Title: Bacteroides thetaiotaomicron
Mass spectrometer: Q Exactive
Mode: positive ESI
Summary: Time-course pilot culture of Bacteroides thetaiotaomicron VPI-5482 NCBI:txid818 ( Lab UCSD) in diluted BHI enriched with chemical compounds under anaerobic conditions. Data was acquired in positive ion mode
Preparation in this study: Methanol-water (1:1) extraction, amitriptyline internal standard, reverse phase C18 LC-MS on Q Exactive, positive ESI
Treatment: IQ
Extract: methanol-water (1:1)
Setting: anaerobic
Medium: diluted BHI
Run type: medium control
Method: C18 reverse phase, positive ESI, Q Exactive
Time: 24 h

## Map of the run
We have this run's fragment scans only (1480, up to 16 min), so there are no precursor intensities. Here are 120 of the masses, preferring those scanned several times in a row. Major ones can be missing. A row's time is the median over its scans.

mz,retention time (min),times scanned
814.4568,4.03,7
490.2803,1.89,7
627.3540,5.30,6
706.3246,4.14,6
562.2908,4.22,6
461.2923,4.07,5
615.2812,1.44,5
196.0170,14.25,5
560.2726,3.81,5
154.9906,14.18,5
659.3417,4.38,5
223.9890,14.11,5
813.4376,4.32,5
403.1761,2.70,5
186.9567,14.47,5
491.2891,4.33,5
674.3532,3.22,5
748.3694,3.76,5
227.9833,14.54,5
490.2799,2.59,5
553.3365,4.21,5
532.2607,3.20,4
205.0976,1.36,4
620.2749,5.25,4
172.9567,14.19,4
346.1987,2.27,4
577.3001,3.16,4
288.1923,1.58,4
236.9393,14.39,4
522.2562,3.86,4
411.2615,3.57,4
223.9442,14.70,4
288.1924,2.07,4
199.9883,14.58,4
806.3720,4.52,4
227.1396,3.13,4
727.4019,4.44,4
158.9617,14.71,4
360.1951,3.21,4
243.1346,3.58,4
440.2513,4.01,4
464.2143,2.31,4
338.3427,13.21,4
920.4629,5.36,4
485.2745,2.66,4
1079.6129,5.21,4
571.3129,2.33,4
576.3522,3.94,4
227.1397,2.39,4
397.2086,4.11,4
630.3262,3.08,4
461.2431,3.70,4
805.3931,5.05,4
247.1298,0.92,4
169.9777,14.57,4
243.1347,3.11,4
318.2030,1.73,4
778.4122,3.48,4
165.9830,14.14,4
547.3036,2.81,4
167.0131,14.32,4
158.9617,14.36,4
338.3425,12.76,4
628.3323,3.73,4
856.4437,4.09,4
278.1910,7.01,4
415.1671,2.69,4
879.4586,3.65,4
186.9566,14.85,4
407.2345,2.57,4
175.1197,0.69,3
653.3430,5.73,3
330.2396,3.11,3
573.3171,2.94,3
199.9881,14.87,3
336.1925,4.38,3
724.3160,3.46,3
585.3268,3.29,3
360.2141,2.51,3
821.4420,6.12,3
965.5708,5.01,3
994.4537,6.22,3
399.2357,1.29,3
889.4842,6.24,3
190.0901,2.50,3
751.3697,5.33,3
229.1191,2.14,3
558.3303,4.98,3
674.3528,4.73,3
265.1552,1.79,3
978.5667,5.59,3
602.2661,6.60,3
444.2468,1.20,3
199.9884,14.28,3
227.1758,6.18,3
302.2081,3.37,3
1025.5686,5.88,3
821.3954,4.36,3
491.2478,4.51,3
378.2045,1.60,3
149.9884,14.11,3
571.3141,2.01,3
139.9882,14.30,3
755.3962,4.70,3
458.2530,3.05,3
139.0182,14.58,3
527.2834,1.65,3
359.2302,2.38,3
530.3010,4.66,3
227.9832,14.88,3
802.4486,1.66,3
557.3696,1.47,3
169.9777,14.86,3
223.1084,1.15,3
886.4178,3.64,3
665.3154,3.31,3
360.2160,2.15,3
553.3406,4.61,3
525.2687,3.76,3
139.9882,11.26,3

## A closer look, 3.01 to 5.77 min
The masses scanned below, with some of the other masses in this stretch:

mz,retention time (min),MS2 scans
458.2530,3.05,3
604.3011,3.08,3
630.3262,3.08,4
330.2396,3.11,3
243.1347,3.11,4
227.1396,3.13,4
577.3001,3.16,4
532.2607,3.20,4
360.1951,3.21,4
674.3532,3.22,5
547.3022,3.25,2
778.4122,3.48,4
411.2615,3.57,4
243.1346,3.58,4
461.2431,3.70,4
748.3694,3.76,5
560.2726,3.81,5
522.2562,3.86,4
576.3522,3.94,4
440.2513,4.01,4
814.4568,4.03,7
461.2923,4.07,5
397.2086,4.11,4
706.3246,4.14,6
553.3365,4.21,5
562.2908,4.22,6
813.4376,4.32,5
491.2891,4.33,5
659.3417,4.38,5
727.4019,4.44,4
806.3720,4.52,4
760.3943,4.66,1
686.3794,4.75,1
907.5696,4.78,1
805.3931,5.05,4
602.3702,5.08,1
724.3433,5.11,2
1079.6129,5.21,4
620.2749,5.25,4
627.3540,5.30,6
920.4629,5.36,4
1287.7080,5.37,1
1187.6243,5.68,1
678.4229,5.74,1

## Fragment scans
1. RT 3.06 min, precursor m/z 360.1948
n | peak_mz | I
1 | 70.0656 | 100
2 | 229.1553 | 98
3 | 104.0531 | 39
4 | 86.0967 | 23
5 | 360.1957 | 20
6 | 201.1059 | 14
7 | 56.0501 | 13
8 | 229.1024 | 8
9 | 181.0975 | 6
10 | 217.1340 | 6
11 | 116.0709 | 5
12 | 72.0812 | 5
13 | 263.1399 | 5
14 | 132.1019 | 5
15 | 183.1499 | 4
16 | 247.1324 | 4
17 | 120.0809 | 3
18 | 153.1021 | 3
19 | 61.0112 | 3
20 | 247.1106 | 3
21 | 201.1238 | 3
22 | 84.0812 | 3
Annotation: Likely formula C16H29N3O4S ([M+H]+, ion C16H30N3O4S+).
Chance of each structure for C16H29N3O4S [M+H]+:
  Met-Pro-Leu, CSCCC(N)C(=O)N1CCCC1C(=O)NC(CC(C)C)C(=O)O 0.20
  Met-Pro-Ile, CCC(C)C(NC(=O)C1CCCN1C(=O)C(N)CCSC)C(=O)O 0.17
  something else 0.63
Fragment ions:
  56.0501 C3H6N+
  70.0656 C4H8N+
  72.0812 C4H10N+
  86.0967 C5H12N+
  104.0531 C4H10NS+
  116.0709 C5H10NO2+
  132.1019 C6H14NO2+
  181.0975 C9H13N2O2+
  183.1499 C10H19N2O+
  201.1059 C9H17N2OS+
  217.1340 C13H17N2O+
  229.1553 C11H21N2O3+
  263.1399 C14H19N2O3+
  360.1957 precursor

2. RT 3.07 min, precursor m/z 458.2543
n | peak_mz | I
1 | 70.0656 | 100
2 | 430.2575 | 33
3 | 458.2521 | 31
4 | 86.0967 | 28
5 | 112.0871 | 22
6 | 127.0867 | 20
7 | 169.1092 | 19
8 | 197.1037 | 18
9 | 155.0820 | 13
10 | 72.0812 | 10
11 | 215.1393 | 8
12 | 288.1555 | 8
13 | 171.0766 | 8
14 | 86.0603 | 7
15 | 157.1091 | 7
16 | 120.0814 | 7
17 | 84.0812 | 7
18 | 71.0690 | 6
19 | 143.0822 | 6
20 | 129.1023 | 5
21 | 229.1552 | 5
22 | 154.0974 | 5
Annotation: Tentative composition C22H32N7O4+.
Chance of each structure for C22H31N7O4 [M+H]+:
  N=C(N)NCCCC1NC(=O)CNC(=O)C2CCCN2C(=O)C(Cc2ccccc2)NC1=O (in silico) 0.08
  N=C(N)NCCCC1NC(=O)C(Cc2ccccc2)NC(=O)C2CCCN2C(=O)CNC1=O (in silico) 0.04
  something else 0.88
Fragment ions:
  70.0656 C4H8N+
  72.0812 C4H10N+
  84.0812 C5H10N+
  86.0603 C4H8NO+
  86.0967 C5H12N+
  112.0871 C5H10N3+
  120.0814 C8H10N+
  127.0867 C6H11N2O+
  129.1023 C6H13N2O+
  143.0822 C6H11N2O2+
  154.0974 C7H12N3O+
  155.0820 C7H11N2O2+
  157.1091 C6H13N4O+
  169.1092 C7H13N4O+
  171.0766 C7H11N2O3+
  197.1037 C8H13N4O2+
  215.1393 C10H19N2O3+
  229.1552 C11H21N2O3+
  430.2575 C21H32N7O3+ (loss of CO)
  458.2521 precursor

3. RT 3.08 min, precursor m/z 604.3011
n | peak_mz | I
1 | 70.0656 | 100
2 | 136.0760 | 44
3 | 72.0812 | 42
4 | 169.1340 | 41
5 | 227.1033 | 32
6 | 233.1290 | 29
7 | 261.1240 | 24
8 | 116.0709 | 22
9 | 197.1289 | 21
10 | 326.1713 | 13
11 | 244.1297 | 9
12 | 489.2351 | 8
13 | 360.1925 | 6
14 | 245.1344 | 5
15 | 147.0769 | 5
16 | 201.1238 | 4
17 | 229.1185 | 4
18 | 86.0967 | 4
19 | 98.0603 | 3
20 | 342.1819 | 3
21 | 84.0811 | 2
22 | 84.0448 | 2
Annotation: Likely beta-casochemotide-1, CC(C)C(NC(=O)C1CCCN1C(=O)C(N)Cc1ccc(O)cc1)C(=O)NC(CCC(=O)O)C(=O)N1CCCC1C(=O)O or a close isomer (C29H41N5O9, [M+H]+).
Fragment ions:
  70.0656 C4H8N+
  72.0812 C4H10N+
  116.0709 C5H10NO2+
  136.0760 C8H10NO+
  147.0769 C5H11N2O3+
  169.1340 C9H17N2O+
  197.1289 C10H17N2O2+
  201.1238 C9H17N2O3+
  227.1033 C10H15N2O4+
  229.1185 C10H17N2O4+
  233.1290 C13H17N2O2+
  244.1297 C10H18N3O4+
  261.1240 C14H17N2O3+
  326.1713 C15H24N3O5+
  360.1925 C19H26N3O4+
  489.2351 C24H33N4O7+

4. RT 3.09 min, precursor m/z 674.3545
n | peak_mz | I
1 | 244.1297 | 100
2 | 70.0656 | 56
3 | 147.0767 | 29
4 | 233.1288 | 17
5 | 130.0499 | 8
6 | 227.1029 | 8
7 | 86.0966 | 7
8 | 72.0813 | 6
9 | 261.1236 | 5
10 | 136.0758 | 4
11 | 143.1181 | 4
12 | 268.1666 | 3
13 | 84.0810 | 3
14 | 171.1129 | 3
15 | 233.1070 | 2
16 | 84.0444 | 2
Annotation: Tentatively CC(N)C(=O)NC(C(=O)N1CCCC1C(=O)NC(Cc1ccc(O)cc1)C(=O)N1CCCC1C(=O)NC(CCC(N)=O)C(=O)O)C(C)C or a related isomer (C32H47N7O9, [M+H]+).
Fragment ions:
  70.0656 C4H8N+
  72.0813 C4H10N+
  86.0966 C5H12N+
  130.0499 C5H8NO3+
  136.0758 C8H10NO+
  147.0767 C5H11N2O3+
  227.1029 C10H15N2O4+
  233.1288 C13H17N2O2+
  244.1297 C10H18N3O4+
  261.1236 C14H17N2O3+

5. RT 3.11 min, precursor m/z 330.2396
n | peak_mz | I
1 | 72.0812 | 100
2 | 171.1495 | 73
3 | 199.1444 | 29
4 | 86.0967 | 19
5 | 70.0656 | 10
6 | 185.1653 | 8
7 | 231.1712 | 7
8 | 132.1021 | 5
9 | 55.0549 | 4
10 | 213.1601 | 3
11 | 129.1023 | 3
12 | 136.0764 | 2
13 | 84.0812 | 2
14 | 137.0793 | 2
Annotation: Likely formula C16H31N3O4 ([M+H]+, ion C16H32N3O4+).
Chance of each structure for C16H31N3O4 [M+H]+:
  Val-Val-Leu, CC(C)CC(NC(=O)C(NC(=O)C(N)C(C)C)C(C)C)C(=O)O 0.29
  Val-Val-Ile, CCC(C)C(NC(=O)C(NC(=O)C(N)C(C)C)C(C)C)C(=O)O 0.18
  something else 0.53
Fragment ions:
  70.0656 C4H8N+
  72.0812 C4H10N+
  86.0967 C5H12N+
  132.1021 C6H14NO2+
  171.1495 C9H19N2O+
  185.1653 C10H21N2O+
  199.1444 C10H19N2O2+
  231.1712 C11H23N2O3+ (loss of C5H9NO)

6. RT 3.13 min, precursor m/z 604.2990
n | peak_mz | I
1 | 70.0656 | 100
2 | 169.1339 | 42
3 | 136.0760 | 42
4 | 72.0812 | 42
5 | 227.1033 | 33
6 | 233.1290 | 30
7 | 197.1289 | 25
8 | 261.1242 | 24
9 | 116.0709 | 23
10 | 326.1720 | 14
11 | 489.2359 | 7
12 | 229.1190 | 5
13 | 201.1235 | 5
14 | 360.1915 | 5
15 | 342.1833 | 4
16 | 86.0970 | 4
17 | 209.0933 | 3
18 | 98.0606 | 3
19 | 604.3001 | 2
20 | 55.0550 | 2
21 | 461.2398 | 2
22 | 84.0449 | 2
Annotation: Likely beta-casochemotide-1, CC(C)C(NC(=O)C1CCCN1C(=O)C(N)Cc1ccc(O)cc1)C(=O)NC(CCC(=O)O)C(=O)N1CCCC1C(=O)O or a close isomer (C29H41N5O9, [M+H]+).
Fragment ions:
  70.0656 C4H8N+
  72.0812 C4H10N+
  116.0709 C5H10NO2+
  136.0760 C8H10NO+
  169.1339 C9H17N2O+
  197.1289 C10H17N2O2+
  201.1235 C9H17N2O3+
  227.1033 C10H15N2O4+
  229.1190 C10H17N2O4+
  233.1290 C13H17N2O2+
  261.1242 C14H17N2O3+
  326.1720 C15H24N3O5+
  360.1915 C19H26N3O4+
  489.2359 C24H33N4O7+
  604.3001 precursor

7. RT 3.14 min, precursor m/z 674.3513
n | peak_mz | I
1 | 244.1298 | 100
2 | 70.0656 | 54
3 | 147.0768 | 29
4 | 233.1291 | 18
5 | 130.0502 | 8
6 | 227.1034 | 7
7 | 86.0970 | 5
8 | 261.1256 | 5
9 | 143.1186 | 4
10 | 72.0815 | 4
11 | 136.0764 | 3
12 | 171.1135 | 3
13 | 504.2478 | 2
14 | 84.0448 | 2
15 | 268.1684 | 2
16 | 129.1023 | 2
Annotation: Tentatively CC(N)C(=O)NC(C(=O)N1CCCC1C(=O)NC(Cc1ccc(O)cc1)C(=O)N1CCCC1C(=O)NC(CCC(N)=O)C(=O)O)C(C)C or a related isomer (C32H47N7O9, [M+H]+). Class: Carboxylic acids and derivatives.
Fragment ions:
  70.0656 C4H8N+
  86.0970 C5H12N+
  130.0502 C5H8NO3+
  143.1186 C7H15N2O+
  147.0768 C5H11N2O3+
  233.1291 C13H17N2O2+
  244.1298 C10H18N3O4+

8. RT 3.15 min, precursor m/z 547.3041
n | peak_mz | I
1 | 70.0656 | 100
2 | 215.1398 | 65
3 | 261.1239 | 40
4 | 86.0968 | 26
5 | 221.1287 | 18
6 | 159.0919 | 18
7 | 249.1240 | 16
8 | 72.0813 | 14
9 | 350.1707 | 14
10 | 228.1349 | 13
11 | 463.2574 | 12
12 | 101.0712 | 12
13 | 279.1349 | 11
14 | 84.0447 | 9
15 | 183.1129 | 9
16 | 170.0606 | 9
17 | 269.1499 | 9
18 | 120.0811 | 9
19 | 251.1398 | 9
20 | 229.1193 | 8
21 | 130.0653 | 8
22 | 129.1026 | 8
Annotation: Tentative composition C26H47N2O8S+. This spectrum alone may not be enough to confirm it.
Fragment ions:
  70.0656 C4H8N+
  72.0813 C4H10N+
  84.0447 C4H6NO+
  86.0968 C5H12N+
  101.0712 C4H9N2O+
  120.0811 C8H10N+
  129.1026 C6H13N2O+
  130.0653 C9H8N+
  159.0919 C10H11N2+
  170.0606 C11H8NO+
  183.1129 C9H15N2O2+
  215.1398 C10H19N2O3+
  221.1287 C12H17N2O2+
  229.1193 C10H17N2O4+
  249.1240 C13H17N2O3+
  251.1398 C13H19N2O3+
  261.1239 C14H17N2O3+
  269.1499 C13H21N2O4+
  279.1349 C14H19N2O4+

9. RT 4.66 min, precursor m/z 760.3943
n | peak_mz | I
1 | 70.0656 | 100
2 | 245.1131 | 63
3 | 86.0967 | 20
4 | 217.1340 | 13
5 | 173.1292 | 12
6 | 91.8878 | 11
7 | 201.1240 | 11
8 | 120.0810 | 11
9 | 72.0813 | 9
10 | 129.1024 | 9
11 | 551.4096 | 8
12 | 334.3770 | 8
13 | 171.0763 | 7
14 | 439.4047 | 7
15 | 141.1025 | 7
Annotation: Tentative composition C36H54N7O11+.
Fragment ions:
  70.0656 C4H8N+
  72.0813 C4H10N+
  86.0967 C5H12N+
  120.0810 C8H10N+
  129.1024 C6H13N2O+
  141.1025 C7H13N2O+
  171.0763 C7H11N2O3+
  173.1292 C8H17N2O2+
  201.1240 C9H17N2O3+
  217.1340 C13H17N2O+
  245.1131 C10H17N2O5+
  439.4047 C30H51N2+
  551.4096 C32H51N6O2+

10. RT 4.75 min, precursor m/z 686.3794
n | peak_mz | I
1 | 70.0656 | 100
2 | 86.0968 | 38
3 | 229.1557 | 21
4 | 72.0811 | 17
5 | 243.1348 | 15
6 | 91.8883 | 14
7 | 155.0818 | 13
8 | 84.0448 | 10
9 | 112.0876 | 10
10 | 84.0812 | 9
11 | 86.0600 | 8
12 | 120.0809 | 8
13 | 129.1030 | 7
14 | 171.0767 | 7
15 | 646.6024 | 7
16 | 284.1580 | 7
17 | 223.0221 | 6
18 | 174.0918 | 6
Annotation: Small ions: 171.0767 C7H11N2O3+, 155.0818 C7H11N2O2+, 129.1030 C6H13N2O+, 120.0809 C8H10N+, 86.0968 C5H12N+, 86.0600 C4H8NO+, 84.0812 C5H10N+, 84.0448 C4H6NO+, 72.0811 C4H10N+, 70.0656 C4H8N+. Often a marker: 86.0968 (leucine or isoleucine immonium), 70.0656 (proline immonium); isomers are possible.

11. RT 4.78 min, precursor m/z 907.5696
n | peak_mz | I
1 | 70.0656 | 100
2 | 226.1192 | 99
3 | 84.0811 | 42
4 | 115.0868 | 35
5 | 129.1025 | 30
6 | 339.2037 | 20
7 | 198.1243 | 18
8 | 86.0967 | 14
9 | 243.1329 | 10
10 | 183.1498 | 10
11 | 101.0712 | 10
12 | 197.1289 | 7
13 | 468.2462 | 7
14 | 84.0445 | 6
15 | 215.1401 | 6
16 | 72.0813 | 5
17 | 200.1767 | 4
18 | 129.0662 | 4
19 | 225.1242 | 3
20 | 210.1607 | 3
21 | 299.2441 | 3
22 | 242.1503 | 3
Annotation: Small ions: 129.1025 C6H13N2O+, 115.0868 C5H11N2O+, 101.0712 C4H9N2O+, 86.0967 C5H12N+, 84.0811 C5H10N+, 84.0445 C4H6NO+, 72.0813 C4H10N+, 70.0656 C4H8N+. Often a marker: 84.0811 (lysine or pipecolate immonium), 70.0656 (proline immonium); isomers are possible.

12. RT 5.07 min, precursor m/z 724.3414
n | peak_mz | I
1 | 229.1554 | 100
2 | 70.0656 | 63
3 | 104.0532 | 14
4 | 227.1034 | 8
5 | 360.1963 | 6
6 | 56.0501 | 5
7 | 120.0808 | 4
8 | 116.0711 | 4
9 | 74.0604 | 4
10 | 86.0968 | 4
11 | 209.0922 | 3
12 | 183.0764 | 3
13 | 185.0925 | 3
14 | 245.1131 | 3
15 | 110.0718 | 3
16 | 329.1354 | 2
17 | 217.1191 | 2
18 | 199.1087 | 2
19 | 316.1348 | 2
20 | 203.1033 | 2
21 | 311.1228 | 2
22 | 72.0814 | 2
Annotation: Small ions: 70.0656 C4H8N+, 56.0501 C3H6N+. Often a marker: 70.0656 (proline immonium); isomers are possible.

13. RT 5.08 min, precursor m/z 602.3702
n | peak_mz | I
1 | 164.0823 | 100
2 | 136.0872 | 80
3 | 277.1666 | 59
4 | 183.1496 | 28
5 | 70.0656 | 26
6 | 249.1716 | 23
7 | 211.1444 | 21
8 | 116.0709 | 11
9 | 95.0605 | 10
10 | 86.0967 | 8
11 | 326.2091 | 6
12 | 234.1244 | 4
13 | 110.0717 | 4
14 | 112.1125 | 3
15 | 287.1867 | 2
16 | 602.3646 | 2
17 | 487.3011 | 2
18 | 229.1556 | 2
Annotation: Small ions: 136.0872 C7H10N3+, 116.0709 C5H10NO2+, 95.0605 C5H7N2+, 86.0967 C5H12N+, 70.0656 C4H8N+. Often a marker: 70.0656 (proline immonium); isomers are possible.

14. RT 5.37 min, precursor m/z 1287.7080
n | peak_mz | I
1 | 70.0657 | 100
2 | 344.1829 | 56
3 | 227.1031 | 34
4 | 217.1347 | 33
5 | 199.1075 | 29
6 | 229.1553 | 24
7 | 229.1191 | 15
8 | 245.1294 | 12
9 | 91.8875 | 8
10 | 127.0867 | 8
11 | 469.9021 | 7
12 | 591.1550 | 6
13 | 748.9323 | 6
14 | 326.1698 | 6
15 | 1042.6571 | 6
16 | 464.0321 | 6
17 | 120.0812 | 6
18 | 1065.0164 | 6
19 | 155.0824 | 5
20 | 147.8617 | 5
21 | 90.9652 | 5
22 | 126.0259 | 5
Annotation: Small ions: 120.0812 C8H10N+, 70.0657 C4H8N+. Often a marker: 70.0657 (proline immonium); isomers are possible.

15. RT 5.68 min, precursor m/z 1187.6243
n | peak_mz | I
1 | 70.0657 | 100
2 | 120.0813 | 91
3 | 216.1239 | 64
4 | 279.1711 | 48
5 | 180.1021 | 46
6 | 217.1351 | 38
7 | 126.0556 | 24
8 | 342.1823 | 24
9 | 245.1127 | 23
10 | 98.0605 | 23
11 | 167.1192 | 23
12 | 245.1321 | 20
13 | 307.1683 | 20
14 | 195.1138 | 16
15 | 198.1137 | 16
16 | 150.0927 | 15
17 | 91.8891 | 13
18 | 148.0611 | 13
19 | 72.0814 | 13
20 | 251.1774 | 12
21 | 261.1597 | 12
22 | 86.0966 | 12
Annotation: Small ions: 126.0556 C6H8NO2+, 120.0813 C8H10N+, 98.0605 C5H8NO+, 86.0966 C5H12N+, 72.0814 C4H10N+, 70.0657 C4H8N+. Often a marker: 120.0813 (phenylalanine immonium), 70.0657 (proline immonium); isomers are possible.

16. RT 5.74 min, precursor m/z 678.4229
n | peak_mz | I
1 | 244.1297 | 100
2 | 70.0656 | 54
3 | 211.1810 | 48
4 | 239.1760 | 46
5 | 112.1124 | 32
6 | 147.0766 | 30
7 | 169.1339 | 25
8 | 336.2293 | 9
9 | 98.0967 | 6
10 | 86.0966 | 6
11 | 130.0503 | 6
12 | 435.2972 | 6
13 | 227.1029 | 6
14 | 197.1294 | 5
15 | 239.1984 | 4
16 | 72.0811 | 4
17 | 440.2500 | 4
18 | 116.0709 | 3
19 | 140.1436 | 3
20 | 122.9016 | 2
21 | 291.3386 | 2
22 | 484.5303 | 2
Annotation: Tentative composition C33H56N7O8+.
Fragment ions:
  70.0656 C4H8N+
  72.0811 C4H10N+
  86.0966 C5H12N+
  98.0967 C6H12N+
  112.1124 C7H14N+
  130.0503 C5H8NO3+
  147.0766 C5H11N2O3+
  169.1339 C9H17N2O+
  197.1294 C10H17N2O2+
  211.1810 C12H23N2O+
  227.1029 C10H15N2O4+
  239.1760 C13H23N2O2+
  239.1984 C11H23N6+
  244.1297 C10H18N3O4+
  336.2293 C18H30N3O3+
  440.2500 C20H34N5O6+

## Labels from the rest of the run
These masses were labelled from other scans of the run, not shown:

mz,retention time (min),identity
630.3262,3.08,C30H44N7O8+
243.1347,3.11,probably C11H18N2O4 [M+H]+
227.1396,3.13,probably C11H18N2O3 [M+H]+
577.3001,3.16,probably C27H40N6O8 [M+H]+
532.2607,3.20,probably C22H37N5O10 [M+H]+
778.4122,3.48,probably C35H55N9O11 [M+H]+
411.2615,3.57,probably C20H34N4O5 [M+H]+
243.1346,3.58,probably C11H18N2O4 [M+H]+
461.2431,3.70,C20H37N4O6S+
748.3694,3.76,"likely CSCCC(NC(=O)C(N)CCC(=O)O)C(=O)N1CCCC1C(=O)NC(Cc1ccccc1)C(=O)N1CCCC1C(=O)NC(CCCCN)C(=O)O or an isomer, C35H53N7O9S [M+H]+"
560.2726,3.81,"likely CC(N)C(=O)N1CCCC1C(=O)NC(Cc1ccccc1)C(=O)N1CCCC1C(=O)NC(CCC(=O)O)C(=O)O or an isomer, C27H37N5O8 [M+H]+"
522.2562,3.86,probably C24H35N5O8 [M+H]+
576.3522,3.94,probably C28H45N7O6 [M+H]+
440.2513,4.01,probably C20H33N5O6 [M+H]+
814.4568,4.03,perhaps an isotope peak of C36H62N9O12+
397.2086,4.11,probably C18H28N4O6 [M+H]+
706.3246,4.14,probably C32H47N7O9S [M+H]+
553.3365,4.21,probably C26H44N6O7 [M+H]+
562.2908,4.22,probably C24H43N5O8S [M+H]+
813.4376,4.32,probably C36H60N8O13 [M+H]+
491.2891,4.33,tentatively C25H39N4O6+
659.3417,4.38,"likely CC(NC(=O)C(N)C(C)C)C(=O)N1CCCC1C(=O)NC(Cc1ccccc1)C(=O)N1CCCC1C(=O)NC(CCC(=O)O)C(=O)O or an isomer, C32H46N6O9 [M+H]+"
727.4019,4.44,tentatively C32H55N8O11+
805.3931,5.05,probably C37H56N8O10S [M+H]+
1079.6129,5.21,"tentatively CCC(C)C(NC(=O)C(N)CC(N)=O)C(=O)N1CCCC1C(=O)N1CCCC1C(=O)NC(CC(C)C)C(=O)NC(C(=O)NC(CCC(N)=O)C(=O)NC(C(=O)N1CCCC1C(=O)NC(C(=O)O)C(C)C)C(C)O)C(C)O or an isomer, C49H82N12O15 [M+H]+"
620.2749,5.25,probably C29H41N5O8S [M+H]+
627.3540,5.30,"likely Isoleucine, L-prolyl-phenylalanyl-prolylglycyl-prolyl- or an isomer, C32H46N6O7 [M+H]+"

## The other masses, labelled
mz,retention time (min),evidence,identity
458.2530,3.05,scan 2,tentatively C22H32N7O4+
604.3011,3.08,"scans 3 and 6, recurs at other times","likely beta-casochemotide-1 or an isomer, C29H41N5O9 [M+H]+ (perhaps background, or a peak's tail)"
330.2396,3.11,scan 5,probably C16H31N3O4 [M+H]+
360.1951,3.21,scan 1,probably C16H29N3O4S [M+H]+
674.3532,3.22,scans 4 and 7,"tentatively CC(N)C(=O)NC(C(=O)N1CCCC1C(=O)NC(Cc1ccc(O)cc1)C(=O)N1CCCC1C(=O)NC(CCC(N)=O)C(=O)O)C(C)C or an isomer, C32H47N7O9 [M+H]+"
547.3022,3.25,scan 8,tentatively C26H47N2O8S+
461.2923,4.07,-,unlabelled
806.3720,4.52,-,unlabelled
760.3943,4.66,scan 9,tentatively C36H54N7O11+
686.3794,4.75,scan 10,unlabelled
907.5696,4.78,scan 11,unlabelled
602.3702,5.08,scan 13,unlabelled
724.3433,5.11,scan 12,unlabelled
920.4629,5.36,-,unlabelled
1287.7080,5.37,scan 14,unlabelled
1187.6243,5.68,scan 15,unlabelled
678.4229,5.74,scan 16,tentatively C33H56N7O8+